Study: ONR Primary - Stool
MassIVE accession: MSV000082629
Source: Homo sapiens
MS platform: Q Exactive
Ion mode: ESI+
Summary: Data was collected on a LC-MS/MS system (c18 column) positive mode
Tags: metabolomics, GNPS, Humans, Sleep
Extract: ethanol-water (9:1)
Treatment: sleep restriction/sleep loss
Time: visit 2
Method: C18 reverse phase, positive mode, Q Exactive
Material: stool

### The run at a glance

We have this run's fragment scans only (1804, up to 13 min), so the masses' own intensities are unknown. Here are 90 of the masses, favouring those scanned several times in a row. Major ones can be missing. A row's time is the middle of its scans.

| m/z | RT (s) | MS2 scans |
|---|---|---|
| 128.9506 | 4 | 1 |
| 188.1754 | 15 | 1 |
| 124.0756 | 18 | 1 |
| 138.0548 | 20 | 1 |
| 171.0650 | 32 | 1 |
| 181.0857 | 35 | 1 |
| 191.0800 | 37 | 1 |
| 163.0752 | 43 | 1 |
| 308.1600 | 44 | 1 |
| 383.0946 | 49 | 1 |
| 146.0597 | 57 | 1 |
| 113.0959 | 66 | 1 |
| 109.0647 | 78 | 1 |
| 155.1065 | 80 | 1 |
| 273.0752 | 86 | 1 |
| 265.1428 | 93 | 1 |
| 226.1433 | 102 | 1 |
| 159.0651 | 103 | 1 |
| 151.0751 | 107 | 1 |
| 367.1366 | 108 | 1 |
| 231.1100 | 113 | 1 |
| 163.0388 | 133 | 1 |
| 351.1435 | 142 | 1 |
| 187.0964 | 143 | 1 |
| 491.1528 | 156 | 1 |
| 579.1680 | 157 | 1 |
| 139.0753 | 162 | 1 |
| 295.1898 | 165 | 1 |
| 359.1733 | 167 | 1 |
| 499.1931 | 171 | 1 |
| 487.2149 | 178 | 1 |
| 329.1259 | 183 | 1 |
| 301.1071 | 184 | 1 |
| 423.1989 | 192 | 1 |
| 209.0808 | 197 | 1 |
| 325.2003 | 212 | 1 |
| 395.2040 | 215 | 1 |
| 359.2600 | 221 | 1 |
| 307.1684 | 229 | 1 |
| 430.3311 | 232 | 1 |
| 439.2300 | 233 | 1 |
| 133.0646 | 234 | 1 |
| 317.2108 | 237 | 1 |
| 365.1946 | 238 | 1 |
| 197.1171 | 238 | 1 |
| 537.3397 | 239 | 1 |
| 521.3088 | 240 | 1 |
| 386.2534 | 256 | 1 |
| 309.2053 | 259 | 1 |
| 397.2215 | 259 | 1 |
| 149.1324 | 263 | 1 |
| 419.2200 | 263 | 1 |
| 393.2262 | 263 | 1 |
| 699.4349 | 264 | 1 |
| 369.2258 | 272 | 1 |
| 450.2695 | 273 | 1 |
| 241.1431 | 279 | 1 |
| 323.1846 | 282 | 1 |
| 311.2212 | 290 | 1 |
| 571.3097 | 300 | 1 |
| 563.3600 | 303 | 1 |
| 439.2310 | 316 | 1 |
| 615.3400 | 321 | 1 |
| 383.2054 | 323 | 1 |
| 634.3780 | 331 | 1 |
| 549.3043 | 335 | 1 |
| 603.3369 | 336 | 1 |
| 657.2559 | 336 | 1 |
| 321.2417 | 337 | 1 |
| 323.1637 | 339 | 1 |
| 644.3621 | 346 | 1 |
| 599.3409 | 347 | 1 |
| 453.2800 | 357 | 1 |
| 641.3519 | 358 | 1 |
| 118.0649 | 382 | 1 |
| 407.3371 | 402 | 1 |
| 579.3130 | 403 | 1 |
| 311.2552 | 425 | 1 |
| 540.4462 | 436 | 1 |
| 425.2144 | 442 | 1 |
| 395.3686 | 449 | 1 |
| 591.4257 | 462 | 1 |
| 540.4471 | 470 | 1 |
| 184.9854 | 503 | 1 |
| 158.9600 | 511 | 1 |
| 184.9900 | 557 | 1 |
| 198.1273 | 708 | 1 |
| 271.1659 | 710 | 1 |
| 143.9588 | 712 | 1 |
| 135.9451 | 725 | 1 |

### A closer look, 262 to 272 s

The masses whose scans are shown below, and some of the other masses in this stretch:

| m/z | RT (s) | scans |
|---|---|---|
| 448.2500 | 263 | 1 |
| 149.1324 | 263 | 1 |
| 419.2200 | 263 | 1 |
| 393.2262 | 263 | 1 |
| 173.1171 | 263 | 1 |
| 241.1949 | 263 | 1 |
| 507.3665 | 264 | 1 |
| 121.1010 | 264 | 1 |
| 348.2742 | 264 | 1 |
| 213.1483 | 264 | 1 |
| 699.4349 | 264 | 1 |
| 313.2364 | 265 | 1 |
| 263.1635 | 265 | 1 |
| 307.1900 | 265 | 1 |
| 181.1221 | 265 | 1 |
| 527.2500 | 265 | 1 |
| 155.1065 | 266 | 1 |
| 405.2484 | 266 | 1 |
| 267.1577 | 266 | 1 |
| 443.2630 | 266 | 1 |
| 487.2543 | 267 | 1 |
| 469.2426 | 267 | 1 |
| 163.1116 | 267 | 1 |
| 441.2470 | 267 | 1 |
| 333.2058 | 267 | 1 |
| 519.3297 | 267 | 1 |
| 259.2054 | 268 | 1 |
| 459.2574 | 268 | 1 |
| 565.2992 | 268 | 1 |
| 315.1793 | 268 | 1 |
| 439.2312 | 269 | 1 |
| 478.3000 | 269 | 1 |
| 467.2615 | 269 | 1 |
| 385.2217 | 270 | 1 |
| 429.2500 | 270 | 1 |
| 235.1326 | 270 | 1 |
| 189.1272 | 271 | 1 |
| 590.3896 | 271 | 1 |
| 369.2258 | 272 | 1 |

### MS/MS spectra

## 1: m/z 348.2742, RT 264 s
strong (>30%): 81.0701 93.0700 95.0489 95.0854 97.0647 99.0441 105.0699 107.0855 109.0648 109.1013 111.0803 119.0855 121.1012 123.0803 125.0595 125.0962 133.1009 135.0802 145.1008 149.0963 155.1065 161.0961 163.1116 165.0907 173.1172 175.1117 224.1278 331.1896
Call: Ion formula probably C18H38NO5+. This scan alone may not settle the call. (p = 0.84).
Annotated peaks: 81.0701 C6H9+; 93.0700 C7H9+; 95.0489 C6H7O+; 95.0854 C7H11+; 97.0647 C6H9O+; 99.0441 C5H7O2+; 105.0699 C8H9+; 107.0855 C8H11+; 109.0648 C7H9O+; 109.1013 C8H13+; 111.0803 C7H11O+; 119.0855 C9H11+; 125.0595 C7H9O2+; 133.1009 C10H13+; 145.1008 C11H13+; 149.0963 C10H13O+; 155.1065 C9H15O2+; 161.0961 C11H13O+; 163.1116 C11H15O+; 165.0907 C10H13O2+; 173.1172 C9H17O3+; 175.1117 C12H15O+

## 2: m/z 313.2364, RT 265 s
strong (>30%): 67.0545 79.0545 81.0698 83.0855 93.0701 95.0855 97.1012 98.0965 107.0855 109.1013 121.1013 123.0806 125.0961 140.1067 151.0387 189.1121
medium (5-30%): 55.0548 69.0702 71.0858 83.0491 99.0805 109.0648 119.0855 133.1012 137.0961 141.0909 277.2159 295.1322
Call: Likely formula C18H32O4 ([M+H]+, ion C18H33O4+). (p = 0.71).
Annotated peaks: 55.0548 C4H7+; 67.0545 C5H7+; 69.0702 C5H9+; 71.0858 C5H11+; 79.0545 C6H7+; 81.0698 C6H9+; 83.0491 C5H7O+; 83.0855 C6H11+; 93.0701 C7H9+; 95.0855 C7H11+; 97.1012 C7H13+; 99.0805 C6H11O+; 107.0855 C8H11+; 109.0648 C7H9O+; 109.1013 C8H13+; 119.0855 C9H11+; 133.1012 C10H13+; 137.0961 C9H13O+; 141.0909 C8H13O2+; 189.1121 C9H17O4+; 277.2159 C18H29O2+ (loss of 2 H2O)

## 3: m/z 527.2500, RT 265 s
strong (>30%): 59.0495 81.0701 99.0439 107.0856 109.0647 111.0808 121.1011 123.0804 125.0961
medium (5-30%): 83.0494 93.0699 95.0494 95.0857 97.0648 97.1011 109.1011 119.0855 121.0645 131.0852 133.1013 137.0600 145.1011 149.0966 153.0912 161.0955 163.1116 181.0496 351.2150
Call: Low-mass fragments fit 163.1116 C11H15O+, 153.0912 C9H13O2+, 149.0966 C10H13O+, 145.1011 C11H13+, 137.0600 C8H9O2+, 133.1013 C10H13+, 131.0852 C10H11+, 121.0645 C8H9O+, 119.0855 C9H11+, 111.0808 C7H11O+, 109.1011 C8H13+, 109.0647 C7H9O+, 107.0856 C8H11+, 99.0439 C5H7O2+, 97.1011 C7H13+, 97.0648 C6H9O+, 95.0857 C7H11+, 95.0494 C6H7O+, 93.0699 C7H9+, 83.0494 C5H7O+, 81.0701 C6H9+, 59.0495 C3H7O+. No formula scored well. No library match.

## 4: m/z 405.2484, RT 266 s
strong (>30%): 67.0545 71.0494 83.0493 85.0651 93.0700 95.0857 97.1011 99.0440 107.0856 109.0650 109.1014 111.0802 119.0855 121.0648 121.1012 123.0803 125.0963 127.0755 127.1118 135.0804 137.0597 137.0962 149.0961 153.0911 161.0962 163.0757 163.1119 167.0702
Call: Likely formula C20H36O8 ([M+H]+, ion C20H37O8+). (p = 0.78).
Annotated peaks: 67.0545 C5H7+; 71.0494 C4H7O+; 83.0493 C5H7O+; 85.0651 C5H9O+; 93.0700 C7H9+; 95.0857 C7H11+; 97.1011 C7H13+; 99.0440 C5H7O2+; 107.0856 C8H11+; 109.0650 C7H9O+; 109.1014 C8H13+; 111.0802 C7H11O+; 119.0855 C9H11+; 121.0648 C8H9O+; 127.0755 C7H11O2+; 127.1118 C8H15O+; 137.0597 C8H9O2+; 137.0962 C9H13O+; 149.0961 C10H13O+; 153.0911 C9H13O2+; 161.0962 C11H13O+; 163.0757 C10H11O2+; 163.1119 C11H15O+; 167.0702 C9H11O3+

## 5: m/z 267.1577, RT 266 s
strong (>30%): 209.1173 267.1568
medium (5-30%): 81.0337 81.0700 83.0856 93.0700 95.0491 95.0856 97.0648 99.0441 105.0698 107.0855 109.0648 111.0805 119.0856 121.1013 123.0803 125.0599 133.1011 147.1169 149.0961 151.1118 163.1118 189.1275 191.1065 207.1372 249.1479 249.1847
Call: Precursor loses H2O to 249.1479, C2H4O2 to 207.1372. Low-mass fragments fit 163.1118 C11H15O+, 151.1118 C10H15O+, 149.0961 C10H13O+, 147.1169 C11H15+, 133.1011 C10H13+, 125.0599 C7H9O2+, 119.0856 C9H11+, 111.0805 C7H11O+, 109.0648 C7H9O+, 107.0855 C8H11+, 105.0698 C8H9+, 99.0441 C5H7O2+, 97.0648 C6H9O+, 95.0856 C7H11+, 95.0491 C6H7O+, 93.0700 C7H9+, 83.0856 C6H11+, 81.0700 C6H9+, 81.0337 C5H5O+. No formula scored well. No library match. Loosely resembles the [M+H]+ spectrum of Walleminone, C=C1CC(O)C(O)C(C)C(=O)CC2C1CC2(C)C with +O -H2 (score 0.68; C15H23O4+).

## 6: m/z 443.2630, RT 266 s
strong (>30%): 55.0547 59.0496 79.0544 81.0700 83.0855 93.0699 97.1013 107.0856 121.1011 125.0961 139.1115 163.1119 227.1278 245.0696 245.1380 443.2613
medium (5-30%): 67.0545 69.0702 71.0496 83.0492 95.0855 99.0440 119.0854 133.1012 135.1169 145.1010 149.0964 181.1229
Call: Ion formula probably C23H39O8+. This spectrum alone may not be enough to confirm it. (p = 0.58).
Annotated peaks: 55.0547 C4H7+; 59.0496 C3H7O+; 67.0545 C5H7+; 69.0702 C5H9+; 71.0496 C4H7O+; 79.0544 C6H7+; 81.0700 C6H9+; 83.0492 C5H7O+; 83.0855 C6H11+; 93.0699 C7H9+; 95.0855 C7H11+; 97.1013 C7H13+; 99.0440 C5H7O2+; 107.0856 C8H11+; 119.0854 C9H11+; 133.1012 C10H13+; 135.1169 C10H15+; 139.1115 C9H15O+; 145.1010 C11H13+; 149.0964 C10H13O+; 163.1119 C11H15O+; 181.1229 C11H17O2+; 227.1278 C12H19O4+; 245.1380 C12H21O5+; 443.2613 C23H39O8+ precursor

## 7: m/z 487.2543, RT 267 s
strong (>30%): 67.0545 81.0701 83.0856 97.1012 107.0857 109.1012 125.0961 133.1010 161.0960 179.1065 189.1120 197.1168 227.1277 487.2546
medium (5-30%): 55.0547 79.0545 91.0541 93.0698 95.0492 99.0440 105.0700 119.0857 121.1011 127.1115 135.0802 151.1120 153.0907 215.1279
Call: Low-mass fragments fit 151.1120 C10H15O+, 133.1010 C10H13+, 127.1115 C8H15O+, 119.0857 C9H11+, 109.1012 C8H13+, 107.0857 C8H11+, 105.0700 C8H9+, 99.0440 C5H7O2+, 97.1012 C7H13+, 95.0492 C6H7O+, 93.0698 C7H9+, 91.0541 C7H7+, 83.0856 C6H11+, 81.0701 C6H9+, 79.0545 C6H7+, 67.0545 C5H7+. Commonly read as 91.0541 (benzyl or tropylium), though other structures fit. Ranked ion formulas (unconfirmed): C24H39O10+, score 0.24. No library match.

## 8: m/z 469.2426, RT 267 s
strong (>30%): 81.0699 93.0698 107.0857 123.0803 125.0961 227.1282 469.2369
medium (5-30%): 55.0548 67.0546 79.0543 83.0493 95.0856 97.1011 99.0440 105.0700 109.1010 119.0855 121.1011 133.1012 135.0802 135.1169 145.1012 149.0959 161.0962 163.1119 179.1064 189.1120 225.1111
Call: Ranked ion formulas (unconfirmed): C24H37O9+, score 0.87. If C24H37O9+: peaks explained: 227.1282 C12H19O4+, 189.1120 C9H17O4+, 179.1064 C11H15O2+, 163.1119 C11H15O+, 161.0962 C11H13O+, 149.0959 C10H13O+, 145.1012 C11H13+, 135.1169 C10H15+, 133.1012 C10H13+, 119.0855 C9H11+, 109.1010 C8H13+, 107.0857 C8H11+, 105.0700 C8H9+, 99.0440 C5H7O2+, 97.1011 C7H13+, 95.0856 C7H11+, 93.0698 C7H9+, 83.0493 C5H7O+, 81.0699 C6H9+, 79.0543 C6H7+, 67.0546 C5H7+, 55.0548 C4H7+. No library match.

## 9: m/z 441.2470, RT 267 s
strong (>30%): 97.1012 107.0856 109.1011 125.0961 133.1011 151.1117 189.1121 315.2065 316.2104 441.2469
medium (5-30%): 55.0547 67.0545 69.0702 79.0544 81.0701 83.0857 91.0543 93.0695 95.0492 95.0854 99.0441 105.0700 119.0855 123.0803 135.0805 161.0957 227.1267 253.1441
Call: Ion formula probably C23H37O8+. This ion alone may not settle the call. (p = 0.57).
Annotated peaks: 55.0547 C4H7+; 67.0545 C5H7+; 69.0702 C5H9+; 79.0544 C6H7+; 81.0701 C6H9+; 83.0857 C6H11+; 91.0543 C7H7+; 93.0695 C7H9+; 95.0492 C6H7O+; 95.0854 C7H11+; 97.1012 C7H13+; 99.0441 C5H7O2+; 105.0700 C8H9+; 107.0856 C8H11+; 109.1011 C8H13+; 119.0855 C9H11+; 133.1011 C10H13+; 151.1117 C10H15O+; 161.0957 C11H13O+; 189.1121 C9H17O4+; 253.1441 C14H21O4+; 441.2469 C23H37O8+ precursor

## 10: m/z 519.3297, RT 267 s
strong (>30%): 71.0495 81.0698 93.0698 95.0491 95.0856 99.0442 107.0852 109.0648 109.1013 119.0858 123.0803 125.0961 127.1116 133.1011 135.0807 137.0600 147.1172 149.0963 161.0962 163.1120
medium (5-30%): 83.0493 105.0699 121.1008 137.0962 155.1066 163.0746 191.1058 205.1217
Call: Likely formula C30H46O7 ([M+H]+, ion C30H47O7+). (p = 0.72).
Annotated peaks: 71.0495 C4H7O+; 81.0698 C6H9+; 83.0493 C5H7O+; 93.0698 C7H9+; 95.0491 C6H7O+; 95.0856 C7H11+; 99.0442 C5H7O2+; 105.0699 C8H9+; 107.0852 C8H11+; 109.0648 C7H9O+; 109.1013 C8H13+; 119.0858 C9H11+; 127.1116 C8H15O+; 133.1011 C10H13+; 137.0600 C8H9O2+; 137.0962 C9H13O+; 147.1172 C11H15+; 149.0963 C10H13O+; 155.1066 C9H15O2+; 161.0962 C11H13O+; 163.0746 C10H11O2+; 163.1120 C11H15O+; 191.1058 C12H15O2+; 205.1217 C13H17O2+
Candidates for C30H46O7 [M+H]+, with the chance of each: Cucurbitacin F, CC(C)(O)C=CC(=O)C(C)(O)C1C(O)CC2(C)C3CC=C4C(CC(O)C(O)C4(C)C)C3(C)C(=O)CC12C 0.13; other 0.87

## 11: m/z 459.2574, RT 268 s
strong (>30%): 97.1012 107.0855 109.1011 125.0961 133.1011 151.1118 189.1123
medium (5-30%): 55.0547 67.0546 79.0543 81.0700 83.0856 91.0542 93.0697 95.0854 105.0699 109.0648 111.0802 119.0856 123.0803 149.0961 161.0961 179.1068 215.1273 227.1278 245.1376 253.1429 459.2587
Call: Ion formula probably C23H39O9+. (p = 0.83).
Annotated peaks: 55.0547 C4H7+; 67.0546 C5H7+; 79.0543 C6H7+; 81.0700 C6H9+; 83.0856 C6H11+; 91.0542 C7H7+; 93.0697 C7H9+; 95.0854 C7H11+; 97.1012 C7H13+; 105.0699 C8H9+; 107.0855 C8H11+; 109.0648 C7H9O+; 109.1011 C8H13+; 111.0802 C7H11O+; 119.0856 C9H11+; 133.1011 C10H13+; 149.0961 C10H13O+; 151.1118 C10H15O+; 161.0961 C11H13O+; 179.1068 C11H15O2+; 189.1123 C9H17O4+; 215.1273 C11H19O4+; 227.1278 C12H19O4+; 245.1376 C12H21O5+; 253.1429 C14H21O4+; 459.2587 C23H39O9+ precursor

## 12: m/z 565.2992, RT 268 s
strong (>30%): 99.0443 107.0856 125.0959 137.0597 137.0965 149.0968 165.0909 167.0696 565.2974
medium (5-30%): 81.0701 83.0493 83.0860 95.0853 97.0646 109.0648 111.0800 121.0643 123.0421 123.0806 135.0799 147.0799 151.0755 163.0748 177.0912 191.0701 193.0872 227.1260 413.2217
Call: Ion formula probably C30H45O10+. This scan alone may not settle the call. (p = 0.75).
Annotated peaks: 81.0701 C6H9+; 83.0493 C5H7O+; 83.0860 C6H11+; 95.0853 C7H11+; 97.0646 C6H9O+; 99.0443 C5H7O2+; 107.0856 C8H11+; 109.0648 C7H9O+; 111.0800 C7H11O+; 121.0643 C8H9O+; 137.0597 C8H9O2+; 137.0965 C9H13O+; 147.0799 C10H11O+; 149.0968 C10H13O+; 151.0755 C9H11O2+; 163.0748 C10H11O2+; 165.0909 C10H13O2+; 167.0696 C9H11O3+; 177.0912 C11H13O2+; 191.0701 C11H11O3+; 565.2974 C30H45O10+ precursor

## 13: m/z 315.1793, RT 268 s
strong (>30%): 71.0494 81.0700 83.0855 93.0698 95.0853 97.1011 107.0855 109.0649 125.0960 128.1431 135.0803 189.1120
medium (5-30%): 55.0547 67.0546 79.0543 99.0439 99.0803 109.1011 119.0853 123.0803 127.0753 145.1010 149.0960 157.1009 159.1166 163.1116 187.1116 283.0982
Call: Likely formula C16H26O6 ([M+H]+, ion C16H27O6+). (p = 0.79).
Annotated peaks: 55.0547 C4H7+; 67.0546 C5H7+; 71.0494 C4H7O+; 79.0543 C6H7+; 81.0700 C6H9+; 83.0855 C6H11+; 93.0698 C7H9+; 95.0853 C7H11+; 97.1011 C7H13+; 99.0439 C5H7O2+; 99.0803 C6H11O+; 107.0855 C8H11+; 109.0649 C7H9O+; 109.1011 C8H13+; 119.0853 C9H11+; 127.0753 C7H11O2+; 145.1010 C11H13+; 149.0960 C10H13O+; 157.1009 C12H13+; 159.1166 C12H15+; 163.1116 C11H15O+; 187.1116 C13H15O+; 189.1120 C9H17O4+

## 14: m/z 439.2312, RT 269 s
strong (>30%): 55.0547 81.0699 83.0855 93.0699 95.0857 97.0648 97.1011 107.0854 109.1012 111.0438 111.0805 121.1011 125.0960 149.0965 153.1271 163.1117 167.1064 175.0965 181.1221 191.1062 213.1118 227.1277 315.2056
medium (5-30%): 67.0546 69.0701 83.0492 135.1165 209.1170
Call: Low-mass fragments fit 163.1117 C11H15O+, 153.1271 C10H17O+, 149.0965 C10H13O+, 135.1165 C10H15+, 111.0805 C7H11O+, 111.0438 C6H7O2+, 109.1012 C8H13+, 107.0854 C8H11+, 97.1011 C7H13+, 97.0648 C6H9O+, 95.0857 C7H11+, 93.0699 C7H9+, 83.0855 C6H11+, 83.0492 C5H7O+, 81.0699 C6H9+, 69.0701 C5H9+, 67.0546 C5H7+, 55.0547 C4H7+. Ranked ion formulas (unconfirmed): C23H35O8+, score 0.39. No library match.

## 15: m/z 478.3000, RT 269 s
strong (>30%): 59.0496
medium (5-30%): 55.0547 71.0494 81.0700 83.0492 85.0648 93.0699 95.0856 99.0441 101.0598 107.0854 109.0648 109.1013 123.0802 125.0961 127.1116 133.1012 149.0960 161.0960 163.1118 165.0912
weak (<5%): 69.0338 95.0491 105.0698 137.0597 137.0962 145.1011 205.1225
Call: Likely formula C23H40O9 ([M+NH4]+, ion C23H44NO9+). (p = 0.84).
Annotated peaks: 55.0547 C4H7+; 59.0496 C3H7O+; 69.0338 C4H5O+; 71.0494 C4H7O+; 81.0700 C6H9+; 83.0492 C5H7O+; 85.0648 C5H9O+; 93.0699 C7H9+; 95.0491 C6H7O+; 95.0856 C7H11+; 99.0441 C5H7O2+; 101.0598 C5H9O2+; 105.0698 C8H9+; 107.0854 C8H11+; 109.0648 C7H9O+; 109.1013 C8H13+; 127.1116 C8H15O+; 133.1012 C10H13+; 137.0597 C8H9O2+; 137.0962 C9H13O+; 145.1011 C11H13+; 149.0960 C10H13O+; 161.0960 C11H13O+; 163.1118 C11H15O+; 165.0912 C10H13O2+; 205.1225 C13H17O2+

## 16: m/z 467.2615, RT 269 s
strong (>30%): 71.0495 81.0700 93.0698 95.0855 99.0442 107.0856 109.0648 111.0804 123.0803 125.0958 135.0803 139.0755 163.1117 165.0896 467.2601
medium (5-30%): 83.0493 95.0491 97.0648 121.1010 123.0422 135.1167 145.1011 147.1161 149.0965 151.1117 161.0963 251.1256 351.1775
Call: Ion formula probably C23H40NaO8+. This ion alone may not settle the call. (p = 0.73).
Annotated peaks: 71.0495 C4H7O+; 81.0700 C6H9+; 83.0493 C5H7O+; 93.0698 C7H9+; 95.0491 C6H7O+; 95.0855 C7H11+; 97.0648 C6H9O+; 99.0442 C5H7O2+; 107.0856 C8H11+; 109.0648 C7H9O+; 111.0804 C7H11O+; 123.0422 C5H8NaO2+; 135.1167 C10H15+; 139.0755 C8H11O2+; 145.1011 C11H13+; 147.1161 C11H15+; 149.0965 C10H13O+; 151.1117 C10H15O+; 161.0963 C11H13O+; 163.1117 C11H15O+; 251.1256 C12H20NaO4+; 351.1775 C17H28NaO6+; 467.2601 C23H40NaO8+ precursor

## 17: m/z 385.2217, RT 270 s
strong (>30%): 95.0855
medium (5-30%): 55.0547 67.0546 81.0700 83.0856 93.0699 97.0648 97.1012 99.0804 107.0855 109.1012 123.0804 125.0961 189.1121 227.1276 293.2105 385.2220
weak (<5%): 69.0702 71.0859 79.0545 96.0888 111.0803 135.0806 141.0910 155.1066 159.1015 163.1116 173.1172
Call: Ion formula probably C20H33O7+. This scan alone may not settle the call. (p = 0.84).
Annotated peaks: 55.0547 C4H7+; 67.0546 C5H7+; 71.0859 C5H11+; 79.0545 C6H7+; 81.0700 C6H9+; 83.0856 C6H11+; 93.0699 C7H9+; 95.0855 C7H11+; 97.0648 C6H9O+; 97.1012 C7H13+; 99.0804 C6H11O+; 107.0855 C8H11+; 109.1012 C8H13+; 111.0803 C7H11O+; 173.1172 C9H17O3+; 189.1121 C9H17O4+; 227.1276 C12H19O4+; 293.2105 C18H29O3+ (loss of C2H4O4); 385.2220 C20H33O7+ precursor

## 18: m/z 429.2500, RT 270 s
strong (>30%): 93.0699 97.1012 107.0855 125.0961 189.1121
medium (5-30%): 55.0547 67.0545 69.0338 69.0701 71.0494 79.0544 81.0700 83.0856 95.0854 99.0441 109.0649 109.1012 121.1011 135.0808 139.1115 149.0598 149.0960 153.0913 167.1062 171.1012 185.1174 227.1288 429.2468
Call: Low-mass fragments fit 171.1012 C9H15O3+, 153.0913 C9H13O2+, 149.0960 C10H13O+, 139.1115 C9H15O+, 109.1012 C8H13+, 109.0649 C7H9O+, 107.0855 C8H11+, 99.0441 C5H7O2+, 97.1012 C7H13+, 95.0854 C7H11+, 93.0699 C7H9+, 83.0856 C6H11+, 81.0700 C6H9+, 79.0544 C6H7+, 71.0494 C4H7O+, 69.0701 C5H9+, 69.0338 C4H5O+, 67.0545 C5H7+. No formula scored well. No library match.

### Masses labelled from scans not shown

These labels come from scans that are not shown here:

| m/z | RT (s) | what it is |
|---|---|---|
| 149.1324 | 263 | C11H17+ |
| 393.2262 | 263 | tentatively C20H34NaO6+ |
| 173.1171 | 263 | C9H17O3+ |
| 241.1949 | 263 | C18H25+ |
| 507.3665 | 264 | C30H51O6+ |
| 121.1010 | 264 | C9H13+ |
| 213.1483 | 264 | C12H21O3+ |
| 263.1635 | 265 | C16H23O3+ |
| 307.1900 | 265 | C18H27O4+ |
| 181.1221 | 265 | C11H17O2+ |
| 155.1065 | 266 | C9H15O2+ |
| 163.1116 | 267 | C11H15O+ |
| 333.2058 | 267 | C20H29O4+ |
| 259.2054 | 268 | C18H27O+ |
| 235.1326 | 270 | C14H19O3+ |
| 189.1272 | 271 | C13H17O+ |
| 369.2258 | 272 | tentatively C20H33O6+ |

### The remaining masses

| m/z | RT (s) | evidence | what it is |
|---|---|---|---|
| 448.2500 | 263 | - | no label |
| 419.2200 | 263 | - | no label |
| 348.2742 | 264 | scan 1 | tentatively C18H38NO5+ |
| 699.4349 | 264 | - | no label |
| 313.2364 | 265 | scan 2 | probably C18H32O4 [M+H]+ |
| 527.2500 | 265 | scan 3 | no label |
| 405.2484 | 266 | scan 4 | probably C20H36O8 [M+H]+ |
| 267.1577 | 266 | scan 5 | no label |
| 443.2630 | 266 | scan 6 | tentatively C23H39O8+ |
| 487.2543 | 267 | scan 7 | no label |
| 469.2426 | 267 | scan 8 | no label |
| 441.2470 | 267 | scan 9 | tentatively C23H37O8+ |
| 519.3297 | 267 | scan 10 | probably C30H46O7 [M+H]+ |
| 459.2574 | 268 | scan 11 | tentatively C23H39O9+ |
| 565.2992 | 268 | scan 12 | tentatively C30H45O10+ |
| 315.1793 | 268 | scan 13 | probably C16H26O6 [M+H]+ |
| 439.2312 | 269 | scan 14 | no label |
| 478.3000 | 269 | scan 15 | probably C23H40O9 [M+NH4]+ |
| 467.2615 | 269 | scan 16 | tentatively C23H40NaO8+ |
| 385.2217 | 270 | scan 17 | tentatively C20H33O7+ |
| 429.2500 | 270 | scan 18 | no label |
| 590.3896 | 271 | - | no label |